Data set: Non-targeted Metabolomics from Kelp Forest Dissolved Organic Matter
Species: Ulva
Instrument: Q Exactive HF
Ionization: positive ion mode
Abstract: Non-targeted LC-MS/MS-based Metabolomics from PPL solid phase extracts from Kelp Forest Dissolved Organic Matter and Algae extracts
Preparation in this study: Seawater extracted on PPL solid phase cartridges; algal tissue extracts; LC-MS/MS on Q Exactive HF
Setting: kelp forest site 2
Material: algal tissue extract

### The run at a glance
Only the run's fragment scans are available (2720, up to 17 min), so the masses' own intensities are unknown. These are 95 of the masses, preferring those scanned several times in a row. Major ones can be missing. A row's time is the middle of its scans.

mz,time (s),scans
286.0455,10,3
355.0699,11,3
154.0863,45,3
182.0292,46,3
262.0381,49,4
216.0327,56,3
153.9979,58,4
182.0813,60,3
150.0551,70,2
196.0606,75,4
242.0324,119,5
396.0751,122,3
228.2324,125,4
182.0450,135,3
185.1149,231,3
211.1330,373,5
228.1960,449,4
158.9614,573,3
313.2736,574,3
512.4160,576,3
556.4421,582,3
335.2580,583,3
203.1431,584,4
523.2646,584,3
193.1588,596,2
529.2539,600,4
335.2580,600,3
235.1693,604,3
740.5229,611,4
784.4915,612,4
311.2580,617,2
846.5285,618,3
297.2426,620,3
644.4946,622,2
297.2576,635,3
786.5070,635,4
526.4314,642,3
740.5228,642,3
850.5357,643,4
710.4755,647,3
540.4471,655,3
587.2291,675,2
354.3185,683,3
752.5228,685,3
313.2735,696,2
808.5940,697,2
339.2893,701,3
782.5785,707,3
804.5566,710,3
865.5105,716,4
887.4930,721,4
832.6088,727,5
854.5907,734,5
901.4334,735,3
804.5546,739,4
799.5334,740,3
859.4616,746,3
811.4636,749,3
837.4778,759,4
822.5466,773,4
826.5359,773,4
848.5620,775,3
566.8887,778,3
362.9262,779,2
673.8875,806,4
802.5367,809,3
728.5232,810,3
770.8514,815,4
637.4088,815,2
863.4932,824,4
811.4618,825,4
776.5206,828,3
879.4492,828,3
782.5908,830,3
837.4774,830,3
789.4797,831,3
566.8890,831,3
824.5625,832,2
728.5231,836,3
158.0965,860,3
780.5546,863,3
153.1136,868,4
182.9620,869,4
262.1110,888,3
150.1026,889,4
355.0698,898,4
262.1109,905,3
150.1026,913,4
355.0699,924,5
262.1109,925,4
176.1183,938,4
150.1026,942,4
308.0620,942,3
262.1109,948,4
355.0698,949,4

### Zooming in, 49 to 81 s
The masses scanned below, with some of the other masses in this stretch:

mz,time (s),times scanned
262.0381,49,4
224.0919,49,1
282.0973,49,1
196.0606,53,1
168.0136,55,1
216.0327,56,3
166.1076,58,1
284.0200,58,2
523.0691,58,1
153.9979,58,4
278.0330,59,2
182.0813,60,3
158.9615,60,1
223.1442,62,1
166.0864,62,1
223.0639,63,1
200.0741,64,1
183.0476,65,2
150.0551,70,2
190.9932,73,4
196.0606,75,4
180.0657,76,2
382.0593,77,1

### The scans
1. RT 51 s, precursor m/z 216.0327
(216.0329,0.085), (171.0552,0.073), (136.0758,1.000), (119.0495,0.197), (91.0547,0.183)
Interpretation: Composition C8H10NO4S+; not identified further.
Fragment ions:
  216.0329 precursor
  136.0758 C8H10NO+ (loss of SO3)
  119.0495 C8H7O+ (loss of H3NO3S)
  91.0547 C7H7+

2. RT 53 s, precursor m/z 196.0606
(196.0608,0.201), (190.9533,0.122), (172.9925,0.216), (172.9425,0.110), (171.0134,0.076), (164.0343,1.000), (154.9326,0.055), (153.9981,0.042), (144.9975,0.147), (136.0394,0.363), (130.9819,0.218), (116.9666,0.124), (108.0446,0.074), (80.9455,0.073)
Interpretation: Likely formula C9H9NO4 ([M+H]+, ion C9H10NO4+).
Fragment ions:
  196.0608 precursor
  164.0343 C8H6NO3+ (loss of CH4O)
  136.0394 C7H6NO2+ (loss of C2H4O2)
  108.0446 C6H6NO+ (loss of C3H4O3)

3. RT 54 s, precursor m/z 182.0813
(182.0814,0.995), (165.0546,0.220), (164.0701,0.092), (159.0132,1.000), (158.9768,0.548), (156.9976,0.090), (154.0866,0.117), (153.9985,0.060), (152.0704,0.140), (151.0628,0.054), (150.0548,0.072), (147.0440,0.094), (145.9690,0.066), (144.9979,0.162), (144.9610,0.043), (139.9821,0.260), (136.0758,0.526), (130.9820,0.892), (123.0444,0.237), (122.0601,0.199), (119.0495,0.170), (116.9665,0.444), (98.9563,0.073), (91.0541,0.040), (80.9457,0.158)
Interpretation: Composition C9H12NO3+; not identified further. This scan alone may not settle the call. Some main peaks are unassigned, so the spectrum may be mixed.

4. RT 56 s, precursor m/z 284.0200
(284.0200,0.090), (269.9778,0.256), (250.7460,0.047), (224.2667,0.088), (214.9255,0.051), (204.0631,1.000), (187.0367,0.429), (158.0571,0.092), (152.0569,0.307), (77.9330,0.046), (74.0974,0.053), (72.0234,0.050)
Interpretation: Composition C9H11NNaO6S+; not identified further. Another ion of the same compound would help confirm this.
Fragment ions:
  284.0200 precursor
  204.0631 C9H11NNaO3+ (loss of SO3)
  187.0367 C9H8NaO3+ (loss of H3NO3S)

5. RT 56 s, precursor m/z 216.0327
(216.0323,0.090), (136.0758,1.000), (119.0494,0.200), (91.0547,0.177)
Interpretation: Composition C8H10NO4S+; not identified further.
Fragment ions:
  216.0323 precursor
  136.0758 C8H10NO+ (loss of SO3)
  119.0494 C8H7O+ (loss of H3NO3S)
  91.0547 C7H7+

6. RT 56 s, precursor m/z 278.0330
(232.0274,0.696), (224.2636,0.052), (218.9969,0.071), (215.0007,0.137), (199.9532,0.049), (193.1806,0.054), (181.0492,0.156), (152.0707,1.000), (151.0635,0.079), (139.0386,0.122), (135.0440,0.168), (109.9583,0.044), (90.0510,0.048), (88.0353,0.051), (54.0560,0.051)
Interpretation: Likely formula C9H11NO7S ([M+H]+, ion C9H12NO7S+). Class: Carboxylic acids and derivatives.
Candidates for C9H11NO7S [M+H]+, with the chance of each:
  DOPA sulfate, NC(Cc1ccc(O)c(OS(=O)(=O)O)c1)C(=O)O (0.18)
  none of these (0.82)
Fragment ions:
  232.0274 C8H10NO5S+ (loss of CH2O2)
  218.9969 C7H7O6S+ (loss of C2H5NO)
  215.0007 C8H7O5S+ (loss of CH5NO2)
  181.0492 C9H9O4+ (loss of H3NO3S)
  152.0707 C8H10NO2+
  139.0386 C7H7O3+
  135.0440 C8H7O2+

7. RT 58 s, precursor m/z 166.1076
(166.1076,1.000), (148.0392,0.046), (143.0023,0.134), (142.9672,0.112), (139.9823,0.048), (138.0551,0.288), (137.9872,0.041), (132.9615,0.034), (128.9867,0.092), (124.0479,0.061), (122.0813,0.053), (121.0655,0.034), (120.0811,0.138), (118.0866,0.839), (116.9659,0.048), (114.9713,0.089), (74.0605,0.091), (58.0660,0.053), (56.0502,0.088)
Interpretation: Composition C6H16NO4+; not identified further.
Candidates for C6H15NO4 [M+H]+, with the chance of each:
  2-hydroxy-N,N-bis(2-hydroxyethyl)ethanamine oxide, [O-][N+](CCO)(CCO)CCO (0.45)
  none of these (0.55)
Fragment ions:
  166.1076 precursor
  122.0813 C4H12NO3+ (loss of C2H4O)
  118.0866 C5H12NO2+ (loss of CH4O2)
  74.0605 C3H8NO+ (loss of C3H8O3)
  58.0660 C3H8N+
  56.0502 C3H6N+

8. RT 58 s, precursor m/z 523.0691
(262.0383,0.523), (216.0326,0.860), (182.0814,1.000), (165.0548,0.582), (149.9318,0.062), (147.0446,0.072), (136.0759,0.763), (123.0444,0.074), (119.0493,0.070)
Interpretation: Composition C18H23N2O12S2+; not identified further.
Fragment ions:
  182.0814 C9H12NO3+
  165.0548 C9H9O3+
  149.9318 C2NO3S2+
  147.0446 C9H7O2+
  136.0759 C8H10NO+
  123.0444 C7H7O2+
  119.0493 C8H7O+

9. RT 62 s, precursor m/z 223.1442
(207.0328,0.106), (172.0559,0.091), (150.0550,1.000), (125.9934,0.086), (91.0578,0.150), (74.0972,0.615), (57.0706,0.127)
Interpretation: Best ion formula, uncertain: C12H19N2O2+.
Fragment ions:
  150.0550 C8H8NO2+ (loss of C4H11N)
  74.0972 C4H12N+
  57.0706 C4H9+

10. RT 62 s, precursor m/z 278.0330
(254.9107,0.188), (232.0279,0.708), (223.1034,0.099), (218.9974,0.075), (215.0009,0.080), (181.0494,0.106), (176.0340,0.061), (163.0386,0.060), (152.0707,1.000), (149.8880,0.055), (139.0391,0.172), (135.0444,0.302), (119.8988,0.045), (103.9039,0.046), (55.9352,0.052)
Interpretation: Likely formula C9H11NO7S ([M+H]+, ion C9H12NO7S+).
Candidates for C9H11NO7S [M+H]+, with the chance of each:
  DOPA sulfate, NC(Cc1ccc(O)c(OS(=O)(=O)O)c1)C(=O)O (0.18)
  none of these (0.82)
Fragment ions:
  232.0279 C8H10NO5S+ (loss of CH2O2)
  218.9974 C7H7O6S+ (loss of C2H5NO)
  215.0009 C8H7O5S+ (loss of CH5NO2)
  181.0494 C9H9O4+ (loss of H3NO3S)
  176.0340 C9H6NO3+
  152.0707 C8H10NO2+
  139.0391 C7H7O3+
  135.0444 C8H7O2+

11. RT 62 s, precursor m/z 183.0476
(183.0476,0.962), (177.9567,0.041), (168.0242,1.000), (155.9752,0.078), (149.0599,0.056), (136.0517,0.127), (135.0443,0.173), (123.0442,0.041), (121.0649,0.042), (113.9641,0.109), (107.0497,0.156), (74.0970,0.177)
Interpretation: Best ion formula, uncertain: C9H11O2S+. Another ion of the same compound would help confirm this.
Fragment ions:
  183.0476 precursor
  168.0242 C8H8O2S+•
  149.0599 C9H9O2+ (loss of H2S)
  136.0517 C8H8O2+•
  135.0443 C8H7O2+ (loss of CH4S)
  123.0442 C7H7O2+ (loss of C2H4S)
  121.0649 C8H9O+ (loss of CH2OS)
  107.0497 C7H7O+ (loss of C2H4OS)

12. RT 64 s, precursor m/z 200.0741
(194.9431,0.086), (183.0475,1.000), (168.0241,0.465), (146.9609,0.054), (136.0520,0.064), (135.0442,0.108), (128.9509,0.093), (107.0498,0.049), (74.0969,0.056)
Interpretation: Best ion formula, uncertain: C9H14NO2S+.
Fragment ions:
  183.0475 C9H11O2S+ (loss of NH3)
  168.0241 C8H8O2S+•
  135.0442 C8H7O2+
  107.0498 C7H7O+ (loss of C2H7NOS)

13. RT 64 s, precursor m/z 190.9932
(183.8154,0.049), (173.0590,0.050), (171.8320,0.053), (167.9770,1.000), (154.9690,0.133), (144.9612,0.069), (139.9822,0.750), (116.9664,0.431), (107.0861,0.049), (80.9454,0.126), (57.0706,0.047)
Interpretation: Likely inorganic or metal-containing ion.

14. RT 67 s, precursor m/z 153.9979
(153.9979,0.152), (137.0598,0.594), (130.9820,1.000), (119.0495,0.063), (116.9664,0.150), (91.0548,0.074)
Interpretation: Likely inorganic or metal-containing ion. This scan alone may not settle the call.

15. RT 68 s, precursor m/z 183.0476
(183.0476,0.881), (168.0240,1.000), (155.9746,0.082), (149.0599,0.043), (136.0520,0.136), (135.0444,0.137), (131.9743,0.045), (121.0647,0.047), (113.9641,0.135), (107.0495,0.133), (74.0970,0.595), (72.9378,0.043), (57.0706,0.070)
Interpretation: Best ion formula, uncertain: C9H11O2S+. Another ion of the same compound would help confirm this.
Fragment ions:
  183.0476 precursor
  168.0240 C8H8O2S+•
  149.0599 C9H9O2+ (loss of H2S)
  136.0520 C8H8O2+•
  135.0444 C8H7O2+ (loss of CH4S)
  121.0647 C8H9O+ (loss of CH2OS)
  107.0495 C7H7O+ (loss of C2H4OS)

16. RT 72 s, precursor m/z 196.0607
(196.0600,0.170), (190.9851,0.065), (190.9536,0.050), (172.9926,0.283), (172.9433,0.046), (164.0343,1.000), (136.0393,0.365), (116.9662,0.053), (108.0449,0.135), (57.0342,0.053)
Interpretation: Likely formula C9H9NO4 ([M+H]+, ion C9H10NO4+).
Fragment ions:
  196.0600 precursor
  164.0343 C8H6NO3+ (loss of CH4O)
  136.0393 C7H6NO2+ (loss of C2H4O2)
  108.0449 C6H6NO+ (loss of C3H4O3)
  57.0342 C3H5O+

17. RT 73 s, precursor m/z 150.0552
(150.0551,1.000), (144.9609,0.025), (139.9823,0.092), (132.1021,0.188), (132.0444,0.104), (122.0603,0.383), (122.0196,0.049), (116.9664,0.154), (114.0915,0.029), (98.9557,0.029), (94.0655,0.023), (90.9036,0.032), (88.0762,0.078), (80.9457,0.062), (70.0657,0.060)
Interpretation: Composition C8H8NO2+; not identified further.

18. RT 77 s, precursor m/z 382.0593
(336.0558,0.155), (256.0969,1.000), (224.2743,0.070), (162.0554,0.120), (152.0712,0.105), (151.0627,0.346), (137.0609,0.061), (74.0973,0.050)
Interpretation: Losses from the precursor: CH2O2 to 336.0558. By mass alone: 152.0712 C8H10NO2+. Formula: undetermined. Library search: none.

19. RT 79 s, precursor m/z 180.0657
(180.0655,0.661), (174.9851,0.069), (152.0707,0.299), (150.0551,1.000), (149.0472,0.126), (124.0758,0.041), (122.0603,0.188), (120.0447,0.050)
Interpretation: Composition C9H10NO3+; not identified further.
Fragment ions:
  180.0655 precursor
  152.0707 C8H10NO2+ (loss of CO)
  150.0551 C8H8NO2+ (loss of CH2O)
  149.0472 C8H7NO2+•
  124.0758 C7H10NO+ (loss of C2O2)
  122.0603 C7H8NO+ (loss of C2H2O2)
  120.0447 C7H6NO+ (loss of C2H4O2)

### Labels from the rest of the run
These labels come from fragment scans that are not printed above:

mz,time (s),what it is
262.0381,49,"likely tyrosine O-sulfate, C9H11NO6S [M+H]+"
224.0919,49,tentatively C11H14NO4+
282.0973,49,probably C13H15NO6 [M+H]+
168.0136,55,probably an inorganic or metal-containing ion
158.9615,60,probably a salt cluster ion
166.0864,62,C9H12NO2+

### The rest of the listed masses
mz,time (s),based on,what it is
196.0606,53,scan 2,probably C9H9NO4 [M+H]+
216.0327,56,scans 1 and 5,C8H10NO4S+
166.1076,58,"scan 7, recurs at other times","C6H16NO4+ (perhaps background, or a peak's tail)"
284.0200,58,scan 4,probably C9H11NNaO6S+
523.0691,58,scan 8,C18H23N2O12S2+
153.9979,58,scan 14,probably an inorganic or metal-containing ion
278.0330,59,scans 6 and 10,probably C9H11NO7S [M+H]+
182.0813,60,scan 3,probably C9H12NO3+ (the spectrum may be mixed)
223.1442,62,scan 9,tentatively C12H19N2O2+
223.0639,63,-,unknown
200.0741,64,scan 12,tentatively C9H14NO2S+
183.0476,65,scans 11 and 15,tentatively C9H11O2S+
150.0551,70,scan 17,probably C8H8NO2+
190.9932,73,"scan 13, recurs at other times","probably an inorganic or metal-containing ion (perhaps background, or a peak's tail)"
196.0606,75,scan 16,probably C9H9NO4 [M+H]+
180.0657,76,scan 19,C9H10NO3+
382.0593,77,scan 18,unknown